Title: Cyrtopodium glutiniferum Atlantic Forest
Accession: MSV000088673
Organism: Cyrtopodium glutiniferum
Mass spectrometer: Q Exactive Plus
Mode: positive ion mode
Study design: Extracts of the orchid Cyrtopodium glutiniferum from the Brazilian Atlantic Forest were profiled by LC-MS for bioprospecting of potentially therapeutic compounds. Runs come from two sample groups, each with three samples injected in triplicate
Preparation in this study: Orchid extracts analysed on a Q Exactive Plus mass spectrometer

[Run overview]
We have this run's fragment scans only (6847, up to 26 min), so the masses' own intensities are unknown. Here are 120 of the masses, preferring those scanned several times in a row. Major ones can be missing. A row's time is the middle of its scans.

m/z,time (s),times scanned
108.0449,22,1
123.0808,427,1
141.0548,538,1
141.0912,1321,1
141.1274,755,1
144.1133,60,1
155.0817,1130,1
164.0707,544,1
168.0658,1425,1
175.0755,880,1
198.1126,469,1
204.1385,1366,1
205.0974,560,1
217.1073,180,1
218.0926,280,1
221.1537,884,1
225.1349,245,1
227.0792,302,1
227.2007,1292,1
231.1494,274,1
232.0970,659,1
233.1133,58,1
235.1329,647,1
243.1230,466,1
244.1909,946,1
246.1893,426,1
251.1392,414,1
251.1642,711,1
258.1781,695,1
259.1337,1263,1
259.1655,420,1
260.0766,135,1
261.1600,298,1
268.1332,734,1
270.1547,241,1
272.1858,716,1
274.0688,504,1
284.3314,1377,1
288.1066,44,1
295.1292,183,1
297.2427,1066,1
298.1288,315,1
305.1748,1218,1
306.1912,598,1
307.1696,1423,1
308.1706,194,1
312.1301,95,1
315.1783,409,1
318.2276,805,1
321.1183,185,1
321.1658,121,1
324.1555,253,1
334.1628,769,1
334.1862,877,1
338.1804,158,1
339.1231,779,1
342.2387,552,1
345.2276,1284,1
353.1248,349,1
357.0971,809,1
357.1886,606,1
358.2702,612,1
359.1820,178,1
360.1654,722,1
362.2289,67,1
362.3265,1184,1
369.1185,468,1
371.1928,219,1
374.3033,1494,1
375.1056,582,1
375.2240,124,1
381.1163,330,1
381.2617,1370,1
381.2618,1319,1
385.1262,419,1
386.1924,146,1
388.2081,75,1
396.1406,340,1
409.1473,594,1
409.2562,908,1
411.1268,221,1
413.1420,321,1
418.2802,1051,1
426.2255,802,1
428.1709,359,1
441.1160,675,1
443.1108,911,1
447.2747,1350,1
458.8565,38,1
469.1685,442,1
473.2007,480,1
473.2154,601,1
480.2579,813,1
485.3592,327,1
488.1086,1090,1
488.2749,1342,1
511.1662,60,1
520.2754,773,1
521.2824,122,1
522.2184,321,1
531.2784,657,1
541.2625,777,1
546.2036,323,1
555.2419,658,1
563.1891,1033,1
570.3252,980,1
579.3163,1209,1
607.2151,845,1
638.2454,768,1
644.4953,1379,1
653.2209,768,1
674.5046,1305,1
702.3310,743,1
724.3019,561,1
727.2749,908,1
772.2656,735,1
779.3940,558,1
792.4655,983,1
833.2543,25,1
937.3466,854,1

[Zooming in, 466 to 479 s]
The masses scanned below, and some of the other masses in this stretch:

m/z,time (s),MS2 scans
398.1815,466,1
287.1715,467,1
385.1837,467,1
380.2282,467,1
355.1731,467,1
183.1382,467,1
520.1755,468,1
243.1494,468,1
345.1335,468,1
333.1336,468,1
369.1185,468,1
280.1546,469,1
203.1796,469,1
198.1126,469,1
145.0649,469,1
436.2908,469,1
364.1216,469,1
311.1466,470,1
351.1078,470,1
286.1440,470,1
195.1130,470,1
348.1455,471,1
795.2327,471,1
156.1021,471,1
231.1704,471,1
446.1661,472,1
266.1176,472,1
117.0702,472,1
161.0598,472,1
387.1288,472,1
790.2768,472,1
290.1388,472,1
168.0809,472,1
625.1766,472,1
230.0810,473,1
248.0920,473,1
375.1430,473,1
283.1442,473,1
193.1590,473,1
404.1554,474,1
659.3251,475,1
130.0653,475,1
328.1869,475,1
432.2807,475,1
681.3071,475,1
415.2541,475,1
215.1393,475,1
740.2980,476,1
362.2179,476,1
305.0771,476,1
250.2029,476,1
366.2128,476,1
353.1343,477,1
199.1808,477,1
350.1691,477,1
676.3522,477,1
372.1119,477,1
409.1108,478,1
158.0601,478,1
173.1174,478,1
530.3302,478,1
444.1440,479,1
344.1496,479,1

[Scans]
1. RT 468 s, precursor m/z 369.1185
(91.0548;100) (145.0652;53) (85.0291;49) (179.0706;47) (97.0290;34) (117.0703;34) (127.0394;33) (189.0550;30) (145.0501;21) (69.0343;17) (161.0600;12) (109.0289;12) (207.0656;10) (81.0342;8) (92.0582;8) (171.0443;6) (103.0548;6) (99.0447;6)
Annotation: Ion formula C17H21O9+; adduct and structure open. (p = 0.99).
Annotated peaks:
  207.0656 C11H11O4+
  189.0550 C11H9O3+
  179.0706 C10H11O3+
  171.0443 C11H7O2+
  161.0600 C10H9O2+
  145.0652 C10H9O+
  145.0501 C6H9O4+
  127.0394 C6H7O3+
  117.0703 C9H9+
  109.0289 C6H5O2+
  103.0548 C8H7+
  99.0447 C5H7O2+
  97.0290 C5H5O2+
  91.0548 C7H7+
  85.0291 C4H5O2+
  81.0342 C5H5O+
  69.0343 C4H5O+

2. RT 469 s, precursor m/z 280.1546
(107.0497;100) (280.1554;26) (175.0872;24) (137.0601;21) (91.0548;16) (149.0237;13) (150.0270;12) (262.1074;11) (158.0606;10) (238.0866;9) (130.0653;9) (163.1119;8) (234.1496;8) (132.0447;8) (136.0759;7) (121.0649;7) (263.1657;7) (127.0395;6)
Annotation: Ion formula C15H22NO4+; adduct and structure open. (p = 0.99).
Annotated peaks:
  280.1554 C15H22NO4+ precursor
  234.1496 C14H20NO2+
  163.1119 C11H15O+
  149.0237 C8H5O3+
  137.0601 C8H9O2+
  136.0759 C8H10NO+
  132.0447 C8H6NO+
  130.0653 C9H8N+
  127.0395 C6H7O3+
  121.0649 C8H9O+
  107.0497 C7H7O+
  91.0548 C7H7+

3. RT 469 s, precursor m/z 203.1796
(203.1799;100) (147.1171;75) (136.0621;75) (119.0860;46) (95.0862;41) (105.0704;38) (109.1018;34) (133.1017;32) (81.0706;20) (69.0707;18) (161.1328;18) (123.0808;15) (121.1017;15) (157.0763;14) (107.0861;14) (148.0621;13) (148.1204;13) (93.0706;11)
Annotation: Ion formula C15H23+; adduct and structure open. (p = 1.00).
Annotated peaks:
  203.1799 C15H23+ precursor
  161.1328 C12H17+
  147.1171 C11H15+
  133.1017 C10H13+
  121.1017 C9H13+
  119.0860 C9H11+
  109.1018 C8H13+
  107.0861 C8H11+
  105.0704 C8H9+
  95.0862 C7H11+
  93.0706 C7H9+
  81.0706 C6H9+
  69.0707 C5H9+

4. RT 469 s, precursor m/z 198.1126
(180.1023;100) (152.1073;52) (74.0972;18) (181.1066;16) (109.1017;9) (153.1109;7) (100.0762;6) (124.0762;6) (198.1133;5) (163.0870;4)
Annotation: Likely formula C10H15NO3 ([M+H]+, ion C10H16NO3+). (p = 0.91).
Annotated peaks:
  198.1133 C10H16NO3+ precursor
  180.1023 C10H14NO2+
  152.1073 C9H14NO+
  124.0762 C7H10NO+
  109.1017 C8H13+
  100.0762 C5H10NO+
  74.0972 C4H12N+

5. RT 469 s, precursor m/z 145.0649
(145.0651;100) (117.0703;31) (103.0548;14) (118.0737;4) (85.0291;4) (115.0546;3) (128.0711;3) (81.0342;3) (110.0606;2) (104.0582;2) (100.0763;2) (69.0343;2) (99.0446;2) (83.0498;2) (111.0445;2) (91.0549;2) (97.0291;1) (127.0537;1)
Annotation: Likely formula C10H8O ([M+H]+, ion C10H9O+). (p = 0.83).
Annotated peaks:
  145.0651 C10H9O+ precursor
  117.0703 C9H9+
  115.0546 C9H7+
  103.0548 C8H7+
  91.0549 C7H7+
  81.0342 C5H5O+
  69.0343 C4H5O+
Candidates for C10H8O [M+H]+, with the chance of each:
  O=C1CC2c3ccccc3C12 (in silico): 0.08
  tricyclo[5.2.1.02,6]deca-1,6,8-trien-3-one, O=C1CCC2=C3C=CC(=C12)C3: 0.05
  Naphthalene 1,2-oxide, C1=CC2OC2c2ccccc21: 0.05
  not listed: 0.82

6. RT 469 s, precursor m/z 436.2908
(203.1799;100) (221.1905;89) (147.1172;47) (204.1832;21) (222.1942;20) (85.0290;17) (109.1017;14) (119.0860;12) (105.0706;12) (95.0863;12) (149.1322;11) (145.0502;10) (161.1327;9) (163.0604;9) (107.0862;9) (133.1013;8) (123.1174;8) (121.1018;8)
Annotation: Likely formula C21H38O8 ([M+NH4]+, ion C21H42NO8+). (p = 0.94). Likely class: Prenol lipids.
Annotated peaks:
  221.1905 C15H25O+
  203.1799 C15H23+
  163.0604 C6H11O5+
  161.1327 C12H17+
  149.1322 C11H17+
  147.1172 C11H15+
  145.0502 C6H9O4+
  133.1013 C10H13+
  123.1174 C9H15+
  121.1018 C9H13+
  119.0860 C9H11+
  109.1017 C8H13+
  107.0862 C8H11+
  105.0706 C8H9+
  95.0863 C7H11+
  85.0290 C4H5O2+

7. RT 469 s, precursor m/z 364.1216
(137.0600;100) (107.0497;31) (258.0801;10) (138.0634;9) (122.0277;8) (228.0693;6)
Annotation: Likely formula C18H21NO5S ([M+H]+, ion C18H22NO5S+). (p = 0.97).
Annotated peaks:
  258.0801 C11H16NO4S+
  228.0693 C10H14NO3S+
  137.0600 C8H9O2+
  122.0277 C3H8NO2S+
  107.0497 C7H7O+

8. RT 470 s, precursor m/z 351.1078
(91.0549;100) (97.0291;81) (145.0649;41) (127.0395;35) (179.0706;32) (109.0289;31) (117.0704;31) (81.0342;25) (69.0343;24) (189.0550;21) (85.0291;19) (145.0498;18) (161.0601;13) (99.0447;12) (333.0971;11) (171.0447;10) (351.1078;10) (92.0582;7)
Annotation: Ion formula C17H19O8+; adduct and structure open. (p = 0.99).
Annotated peaks:
  351.1078 C17H19O8+ precursor
  189.0550 C11H9O3+
  179.0706 C10H11O3+
  171.0447 C11H7O2+
  161.0601 C10H9O2+
  145.0649 C10H9O+
  145.0498 C6H9O4+
  127.0395 C6H7O3+
  117.0704 C9H9+
  109.0289 C6H5O2+
  99.0447 C5H7O2+
  97.0291 C5H5O2+
  91.0549 C7H7+
  85.0291 C4H5O2+
  81.0342 C5H5O+
  69.0343 C4H5O+

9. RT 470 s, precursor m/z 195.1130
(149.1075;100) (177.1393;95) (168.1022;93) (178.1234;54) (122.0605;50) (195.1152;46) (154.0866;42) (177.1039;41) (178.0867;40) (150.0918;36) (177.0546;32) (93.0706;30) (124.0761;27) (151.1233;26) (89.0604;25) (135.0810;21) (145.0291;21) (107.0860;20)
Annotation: Ion formula C10H15N2O2+; adduct and structure open. (p = 0.99).
Annotated peaks:
  195.1152 C10H15N2O2+ precursor
  178.0867 C10H12NO2+
  177.1039 C10H13N2O+
  168.1022 C9H14NO2+
  154.0866 C8H12NO2+
  151.1233 C9H15N2+
  150.0918 C9H12NO+
  149.1075 C9H13N2+
  135.0810 C9H11O+
  124.0761 C7H10NO+
  122.0605 C7H8NO+
  107.0860 C8H11+
  93.0706 C7H9+

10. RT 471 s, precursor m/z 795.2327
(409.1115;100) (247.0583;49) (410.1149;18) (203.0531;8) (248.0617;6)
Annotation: Ion formula C34H44NaO20+; adduct and structure open. (p = 0.97).
Annotated peaks:
  409.1115 C17H22NaO10+
  247.0583 C11H12NaO5+
  203.0531 C6H12NaO6+

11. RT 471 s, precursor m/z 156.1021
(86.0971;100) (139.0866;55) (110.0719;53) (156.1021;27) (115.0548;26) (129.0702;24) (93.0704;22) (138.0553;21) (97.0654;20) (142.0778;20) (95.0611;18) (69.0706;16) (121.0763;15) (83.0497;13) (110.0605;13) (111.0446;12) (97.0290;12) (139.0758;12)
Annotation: Likely formula C8H13NO2 ([M+H]+, ion C8H14NO2+).

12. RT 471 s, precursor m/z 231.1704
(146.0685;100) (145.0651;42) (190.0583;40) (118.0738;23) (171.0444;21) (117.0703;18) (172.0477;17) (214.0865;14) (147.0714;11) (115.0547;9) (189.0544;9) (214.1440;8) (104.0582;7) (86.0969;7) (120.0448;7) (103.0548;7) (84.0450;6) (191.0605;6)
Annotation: Ion formula probably C11H23N2O3+. This spectrum alone may not be enough to confirm it. Some main peaks are unassigned, so the spectrum may be mixed.

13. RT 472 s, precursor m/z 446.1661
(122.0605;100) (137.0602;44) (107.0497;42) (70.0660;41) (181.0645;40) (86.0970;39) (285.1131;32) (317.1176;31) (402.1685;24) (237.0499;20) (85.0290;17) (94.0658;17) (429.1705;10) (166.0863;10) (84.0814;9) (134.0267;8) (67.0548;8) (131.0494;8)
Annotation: Ion formula probably C19H28NO11+. (p = 0.60).
Annotated peaks:
  285.1131 C17H17O4+
  166.0863 C9H12NO2+
  137.0602 C8H9O2+
  131.0494 C9H7O+
  122.0605 C7H8NO+
  107.0497 C7H7O+
  94.0658 C6H8N+
  86.0970 C5H12N+
  85.0290 C4H5O2+
  84.0814 C5H10N+
  70.0660 C4H8N+
  67.0548 C5H7+

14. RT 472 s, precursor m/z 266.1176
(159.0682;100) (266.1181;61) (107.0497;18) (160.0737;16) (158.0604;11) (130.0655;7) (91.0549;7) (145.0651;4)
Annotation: Likely formula C17H15NO2 ([M+H]+, ion C17H16NO2+). (p = 0.91).
Annotated peaks:
  266.1181 C17H16NO2+ precursor
  159.0682 C10H9NO+•
  158.0604 C10H8NO+
  130.0655 C9H8N+
  107.0497 C7H7O+
  91.0549 C7H7+

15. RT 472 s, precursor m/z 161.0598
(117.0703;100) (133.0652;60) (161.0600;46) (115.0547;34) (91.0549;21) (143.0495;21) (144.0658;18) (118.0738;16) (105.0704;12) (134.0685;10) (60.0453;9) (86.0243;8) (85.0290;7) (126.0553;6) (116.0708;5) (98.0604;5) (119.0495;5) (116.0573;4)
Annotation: Ion formula C10H9O2+; adduct and structure open. Possibly formed in the source. (p = 1.00).
Annotated peaks:
  161.0600 C10H9O2+ precursor
  143.0495 C10H7O+
  133.0652 C9H9O+
  119.0495 C8H7O+
  117.0703 C9H9+
  115.0547 C9H7+
  105.0704 C8H9+
  91.0549 C7H7+
  85.0290 C4H5O2+

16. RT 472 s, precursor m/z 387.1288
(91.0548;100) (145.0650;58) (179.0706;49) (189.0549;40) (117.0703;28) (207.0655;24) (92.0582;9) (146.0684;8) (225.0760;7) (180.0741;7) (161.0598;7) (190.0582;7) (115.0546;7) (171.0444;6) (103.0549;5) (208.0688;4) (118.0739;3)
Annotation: Likely formula C17H22O10 ([M+H]+, ion C17H23O10+). (p = 0.99).
Annotated peaks:
  225.0760 C11H13O5+
  207.0655 C11H11O4+
  189.0549 C11H9O3+
  179.0706 C10H11O3+
  171.0444 C11H7O2+
  161.0598 C10H9O2+
  145.0650 C10H9O+
  117.0703 C9H9+
  115.0546 C9H7+
  103.0549 C8H7+
  91.0548 C7H7+

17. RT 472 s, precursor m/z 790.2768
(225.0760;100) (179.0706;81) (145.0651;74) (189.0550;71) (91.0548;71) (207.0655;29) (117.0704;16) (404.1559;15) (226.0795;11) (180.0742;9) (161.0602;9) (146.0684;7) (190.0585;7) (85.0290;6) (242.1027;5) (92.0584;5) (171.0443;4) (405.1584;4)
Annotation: Elutes with scan 16, and together they fit one molecule, C17H22O10, as [M+H]+ there and [2M+NH4]+ here. That would make the ion C34H48NO20+.
Annotated peaks:
  404.1559 C17H26NO10+
  242.1027 C11H16NO5+
  225.0760 C11H13O5+
  207.0655 C11H11O4+
  189.0550 C11H9O3+
  179.0706 C10H11O3+
  171.0443 C11H7O2+
  161.0602 C10H9O2+
  145.0651 C10H9O+
  117.0704 C9H9+
  91.0548 C7H7+
  85.0290 C4H5O2+

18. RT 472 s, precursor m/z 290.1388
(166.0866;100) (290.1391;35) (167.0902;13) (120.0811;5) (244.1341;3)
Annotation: Likely formula C16H19NO4 ([M+H]+, ion C16H20NO4+). (p = 0.95).
Annotated peaks:
  290.1391 C16H20NO4+ precursor
  166.0866 C9H12NO2+
  120.0811 C8H10N+

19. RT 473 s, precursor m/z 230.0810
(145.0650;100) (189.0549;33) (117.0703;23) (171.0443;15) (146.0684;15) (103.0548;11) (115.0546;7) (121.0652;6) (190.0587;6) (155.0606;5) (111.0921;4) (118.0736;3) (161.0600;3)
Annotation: Ion formula probably C13H12NO3+. This ion alone may not settle the call. (p = 0.60).
Annotated peaks:
  189.0549 C11H9O3+
  171.0443 C11H7O2+
  145.0650 C10H9O+
  121.0652 C8H9O+
  117.0703 C9H9+
  115.0546 C9H7+
  103.0548 C8H7+

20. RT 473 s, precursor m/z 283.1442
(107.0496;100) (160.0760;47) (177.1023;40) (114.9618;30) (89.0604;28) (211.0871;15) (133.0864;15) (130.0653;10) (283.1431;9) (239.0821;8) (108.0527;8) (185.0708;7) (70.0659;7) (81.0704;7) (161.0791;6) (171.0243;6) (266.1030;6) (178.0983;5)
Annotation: Comes out with scan 14, and together they fit one molecule, C17H15NO2, as [M+H]+ there and [M+NH4]+ here. So this ion is probably C17H19N2O2+.
Annotated peaks:
  283.1431 C17H19N2O2+ precursor
  239.0821 C14H11N2O2+
  211.0871 C13H11N2O+
  185.0708 C11H9N2O+
  177.1023 C10H13N2O+
  160.0760 C10H10NO+
  130.0653 C9H8N+
  107.0496 C7H7O+
  81.0704 C6H9+
  70.0659 C4H8N+
Candidates for C17H18N2O2 [M+H]+, with the chance of each:
  Oc1ccc(CNCCc2c[nH]c3ccc(O)cc23)cc1 (in silico): 0.14
  not listed: 0.86

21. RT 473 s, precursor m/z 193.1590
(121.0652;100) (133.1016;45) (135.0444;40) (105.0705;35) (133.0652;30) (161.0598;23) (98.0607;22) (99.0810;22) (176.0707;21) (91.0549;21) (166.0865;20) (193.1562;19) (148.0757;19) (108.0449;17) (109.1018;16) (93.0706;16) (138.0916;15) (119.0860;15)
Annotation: Ion formula C13H21O+; adduct and structure open. (p = 0.97).
Annotated peaks:
  133.1016 C10H13+
  121.0652 C8H9O+
  119.0860 C9H11+
  109.1018 C8H13+
  105.0705 C8H9+
  99.0810 C6H11O+
  93.0706 C7H9+
  91.0549 C7H7+
Candidates for C13H20O [M+H]+, with the chance of each:
  Myrac aldehyde, CC(C)=CCCC1=CCC(C=O)CC1: 0.05
  C=C1C2CCC(C)(C)C1C(C=CC)O2: 0.05
  3-methyl-6-propan-2-yl-2-prop-1-en-2-ylcyclohex-2-en-1-one, C=C(C)C1=C(C)CCC(C(C)C)C1=O: 0.03
  not listed: 0.87

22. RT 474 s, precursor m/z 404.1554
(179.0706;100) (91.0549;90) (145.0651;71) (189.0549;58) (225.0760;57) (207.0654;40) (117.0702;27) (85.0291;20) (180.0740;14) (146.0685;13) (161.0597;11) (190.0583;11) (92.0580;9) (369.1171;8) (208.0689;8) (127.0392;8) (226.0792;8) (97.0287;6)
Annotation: Comes out with scan 16, and the two masses fit one molecule, C17H22O10, as [M+H]+ there and [M+NH4]+ here. That would make the ion C17H26NO10+.
Annotated peaks:
  225.0760 C11H13O5+
  207.0654 C11H11O4+
  189.0549 C11H9O3+
  179.0706 C10H11O3+
  161.0597 C10H9O2+
  145.0651 C10H9O+
  127.0392 C6H7O3+
  117.0702 C9H9+
  97.0287 C5H5O2+
  91.0549 C7H7+
  85.0291 C4H5O2+

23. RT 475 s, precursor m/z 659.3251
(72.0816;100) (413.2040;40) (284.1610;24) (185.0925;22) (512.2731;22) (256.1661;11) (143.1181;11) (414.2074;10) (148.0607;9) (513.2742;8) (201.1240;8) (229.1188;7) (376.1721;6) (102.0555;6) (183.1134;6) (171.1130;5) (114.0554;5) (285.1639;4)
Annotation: Likely formula C28H46N6O12 ([M+H]+, ion C28H47N6O12+). (p = 0.99). Likely class: Carboxylic acids and derivatives.
Annotated peaks:
  284.1610 C13H22N3O4+
  256.1661 C12H22N3O3+
  229.1188 C10H17N2O4+
  201.1240 C9H17N2O3+
  185.0925 C8H13N2O3+
  183.1134 C9H15N2O2+
  171.1130 C8H15N2O2+
  148.0607 C5H10NO4+
  143.1181 C7H15N2O+
  114.0554 C5H8NO2+
  102.0555 C4H8NO2+
  72.0816 C4H10N+
Candidates for C28H46N6O12 [M+H]+, with the chance of each:
  CC(=O)NC(C)C(=O)NC(C)C(=O)NC(C(=O)NC(CCC(=O)O)C(=O)NC(C(=O)NC(CCC(=O)O)C(=O)O)C(C)C)C(C)C (in silico): 0.12
  not listed: 0.88

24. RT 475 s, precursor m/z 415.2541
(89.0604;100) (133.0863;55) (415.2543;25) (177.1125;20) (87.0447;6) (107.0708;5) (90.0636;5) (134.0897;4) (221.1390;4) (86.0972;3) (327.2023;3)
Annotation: C18H38O10, seen as [M+H]+. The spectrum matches Nonaethylene glycol, C(COCCOCCOCCO)OCCOCCOCCOCCOCCO (MSI level 2). Compound class: Organic oxygen compounds / Organooxygen compounds.
Annotated peaks:
  415.2543 C18H39O10+ precursor
  327.2023 C14H31O8+ (*OCCOCCOCCOCCOCCOCCOCCO)
  221.1390 C10H21O5+ (*CCOCCOCCOCCOCCO)
  177.1125 C8H17O4+ (*CCOCCOCCOCCO)
  133.0863 C6H13O3+ (*CCOCCOCCO)
  107.0708 C4H11O3+ (*OCCOCCO)
  89.0604 C4H9O2+ (*CCOCCO)
  87.0447 C4H7O2+

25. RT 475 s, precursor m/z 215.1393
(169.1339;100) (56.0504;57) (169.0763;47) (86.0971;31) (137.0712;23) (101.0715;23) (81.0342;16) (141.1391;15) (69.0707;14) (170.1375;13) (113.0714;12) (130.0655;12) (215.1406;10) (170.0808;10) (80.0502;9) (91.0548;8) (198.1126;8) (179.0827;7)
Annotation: Likely formula C10H18N2O3 ([M+H]+, ion C10H19N2O3+). (p = 0.95). Likely class: Carboxylic acids and derivatives.
Annotated peaks:
  215.1406 C10H19N2O3+ precursor
  198.1126 C10H16NO3+
  169.1339 C9H17N2O+
  141.1391 C8H17N2+
  137.0712 C7H9N2O+
  130.0655 C9H8N+
  113.0714 C5H9N2O+
  101.0715 C4H9N2O+
  91.0548 C7H7+
  86.0971 C5H12N+
  81.0342 C5H5O+
  80.0502 C5H6N+
  69.0707 C5H9+
  56.0504 C3H6N+

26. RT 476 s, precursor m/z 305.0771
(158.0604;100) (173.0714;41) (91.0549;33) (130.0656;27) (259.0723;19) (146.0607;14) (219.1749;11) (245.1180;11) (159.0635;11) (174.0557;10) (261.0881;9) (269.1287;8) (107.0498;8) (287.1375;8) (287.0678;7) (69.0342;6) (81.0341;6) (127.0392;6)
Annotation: Formula only (level 4): C14H12N2O6, [M+H]+.
Annotated peaks:
  287.0678 C14H11N2O5+
  261.0881 C13H13N2O4+
  259.0723 C13H11N2O4+
  174.0557 C10H8NO2+
  173.0714 C10H9N2O+
  158.0604 C10H8NO+
  146.0607 C9H8NO+
  130.0656 C9H8N+
  127.0392 C6H7O3+
  107.0498 C7H7O+
  91.0549 C7H7+
  81.0341 C5H5O+
  69.0342 C4H5O+

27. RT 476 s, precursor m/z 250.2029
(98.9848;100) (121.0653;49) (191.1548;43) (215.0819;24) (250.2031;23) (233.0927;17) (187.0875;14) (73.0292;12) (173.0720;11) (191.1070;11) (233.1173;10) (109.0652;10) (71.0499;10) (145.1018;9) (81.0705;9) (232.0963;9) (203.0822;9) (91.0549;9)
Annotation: No confident formula. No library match.

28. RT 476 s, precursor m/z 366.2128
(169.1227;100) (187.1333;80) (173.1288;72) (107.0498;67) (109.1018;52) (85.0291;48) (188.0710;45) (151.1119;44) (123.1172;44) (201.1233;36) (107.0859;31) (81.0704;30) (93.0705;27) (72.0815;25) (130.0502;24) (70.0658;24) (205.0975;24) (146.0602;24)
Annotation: Ion formula C16H32NO8+; adduct and structure open. (p = 0.98).
Annotated peaks:
  188.0710 C11H10NO2+
  187.1333 C10H19O3+
  169.1227 C10H17O2+
  151.1119 C10H15O+
  123.1172 C9H15+
  109.1018 C8H13+
  107.0859 C8H11+
  107.0498 C7H7O+
  93.0705 C7H9+
  85.0291 C4H5O2+
  81.0704 C6H9+

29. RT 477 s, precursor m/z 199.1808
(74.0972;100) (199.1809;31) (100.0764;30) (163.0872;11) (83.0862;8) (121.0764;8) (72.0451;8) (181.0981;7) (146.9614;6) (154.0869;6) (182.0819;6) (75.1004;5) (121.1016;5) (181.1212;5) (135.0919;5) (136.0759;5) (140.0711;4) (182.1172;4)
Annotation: Likely formula C11H22N2O ([M+H]+, ion C11H23N2O+). (p = 0.95). Likely class: Organic carbonic acids and derivatives.
Annotated peaks:
  199.1809 C11H23N2O+ precursor
  121.1016 C9H13+
  100.0764 C5H10NO+
  83.0862 C6H11+
  74.0972 C4H12N+
  72.0451 C3H6NO+
Candidates for C11H22N2O [M+H]+, with the chance of each:
  3-cyclohexyl-1,1-diethylurea, CCN(CC)C(=O)NC1CCCCC1: 0.16
  3-(cyclopentylmethyl)-1,1-diethylurea, CCN(CC)C(=O)NCC1CCCC1: 0.05
  not listed: 0.79

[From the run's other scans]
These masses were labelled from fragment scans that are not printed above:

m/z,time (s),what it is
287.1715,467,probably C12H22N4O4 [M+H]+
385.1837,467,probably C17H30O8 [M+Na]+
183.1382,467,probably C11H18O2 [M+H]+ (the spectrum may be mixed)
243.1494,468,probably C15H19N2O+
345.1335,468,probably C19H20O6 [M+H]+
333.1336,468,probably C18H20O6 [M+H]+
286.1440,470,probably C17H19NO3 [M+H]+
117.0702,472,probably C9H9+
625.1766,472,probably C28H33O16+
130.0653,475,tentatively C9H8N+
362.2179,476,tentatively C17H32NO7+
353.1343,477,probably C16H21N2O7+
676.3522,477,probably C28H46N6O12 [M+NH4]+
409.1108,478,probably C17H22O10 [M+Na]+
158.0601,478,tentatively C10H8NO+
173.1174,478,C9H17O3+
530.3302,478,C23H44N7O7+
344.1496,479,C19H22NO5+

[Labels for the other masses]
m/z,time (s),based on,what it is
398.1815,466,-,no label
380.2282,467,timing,probably [M+NH4]+ of the molecule that gives 385.1837 (C17H30O8)
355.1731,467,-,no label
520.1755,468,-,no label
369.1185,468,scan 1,C17H21O9+
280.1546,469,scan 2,C15H22NO4+
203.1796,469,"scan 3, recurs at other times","C15H23+ (perhaps background, or a peak's tail)"
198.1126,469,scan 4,probably C10H15NO3 [M+H]+
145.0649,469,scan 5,probably C10H8O [M+H]+
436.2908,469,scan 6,probably C21H38O8 [M+NH4]+
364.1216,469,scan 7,probably C18H21NO5S [M+H]+
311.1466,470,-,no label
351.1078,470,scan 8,C17H19O8+
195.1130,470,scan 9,C10H15N2O2+
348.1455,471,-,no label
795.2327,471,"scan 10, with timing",probably [2M+Na]+ of the molecule that gives 387.1288 (C17H22O10)
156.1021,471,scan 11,probably C8H13NO2 [M+H]+
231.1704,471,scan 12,tentatively C11H23N2O3+ (the spectrum may be mixed)
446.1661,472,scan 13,tentatively C19H28NO11+
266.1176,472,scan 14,probably C17H15NO2 [M+H]+
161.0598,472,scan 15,C10H9O2+
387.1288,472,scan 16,probably C17H22O10 [M+H]+
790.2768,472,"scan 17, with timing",probably [2M+NH4]+ of the molecule that gives 387.1288 (C17H22O10)
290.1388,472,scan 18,probably C16H19NO4 [M+H]+
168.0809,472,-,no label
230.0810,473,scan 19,tentatively C13H12NO3+
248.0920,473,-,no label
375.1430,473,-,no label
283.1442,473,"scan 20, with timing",probably [M+NH4]+ of the molecule that gives 266.1176 (C17H15NO2)
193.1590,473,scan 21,C13H21O+
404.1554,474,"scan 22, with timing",probably [M+NH4]+ of the molecule that gives 387.1288 (C17H22O10)
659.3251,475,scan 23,probably C28H46N6O12 [M+H]+
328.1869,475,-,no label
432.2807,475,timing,"probably [M+NH4]+ of the molecule that gives 415.2541 (putatively Nonaethylene glycol), usually a lab contaminant"
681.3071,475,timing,probably [M+Na]+ of the molecule that gives 659.3251 (C28H46N6O12)
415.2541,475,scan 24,"putatively Nonaethylene glycol, C18H38O10 [M+H]+, usually a lab contaminant"
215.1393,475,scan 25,probably C10H18N2O3 [M+H]+
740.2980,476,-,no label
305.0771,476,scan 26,probably C14H12N2O6 [M+H]+
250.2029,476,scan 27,no label
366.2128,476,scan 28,C16H32NO8+
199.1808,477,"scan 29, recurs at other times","probably C11H22N2O [M+H]+ (perhaps background, or a peak's tail)"
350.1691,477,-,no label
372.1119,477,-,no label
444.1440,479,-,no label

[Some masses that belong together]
- At 467 s, 2 masses probably come from one molecule, C17H30O8: 385.1837 [M+Na]+ and 380.2282 [M+NH4]+.
- At 472 s, 2 masses probably come from one molecule, C17H15NO2: 266.1176 [M+H]+ and 283.1442 [M+NH4]+.
- At 472 s, 4 masses probably come from one molecule, C17H22O10: 387.1288 [M+H]+, 404.1554 [M+NH4]+, 795.2327 [2M+Na]+ and 790.2768 [2M+NH4]+.
- At 475 s, 2 masses probably come from one molecule, C28H46N6O12: 659.3251 [M+H]+ and 681.3071 [M+Na]+.
- At 475 s, 2 masses probably come from one molecule, putatively Nonaethylene glycol (C18H38O10), usually a lab contaminant: 415.2541 [M+H]+ and 432.2807 [M+NH4]+.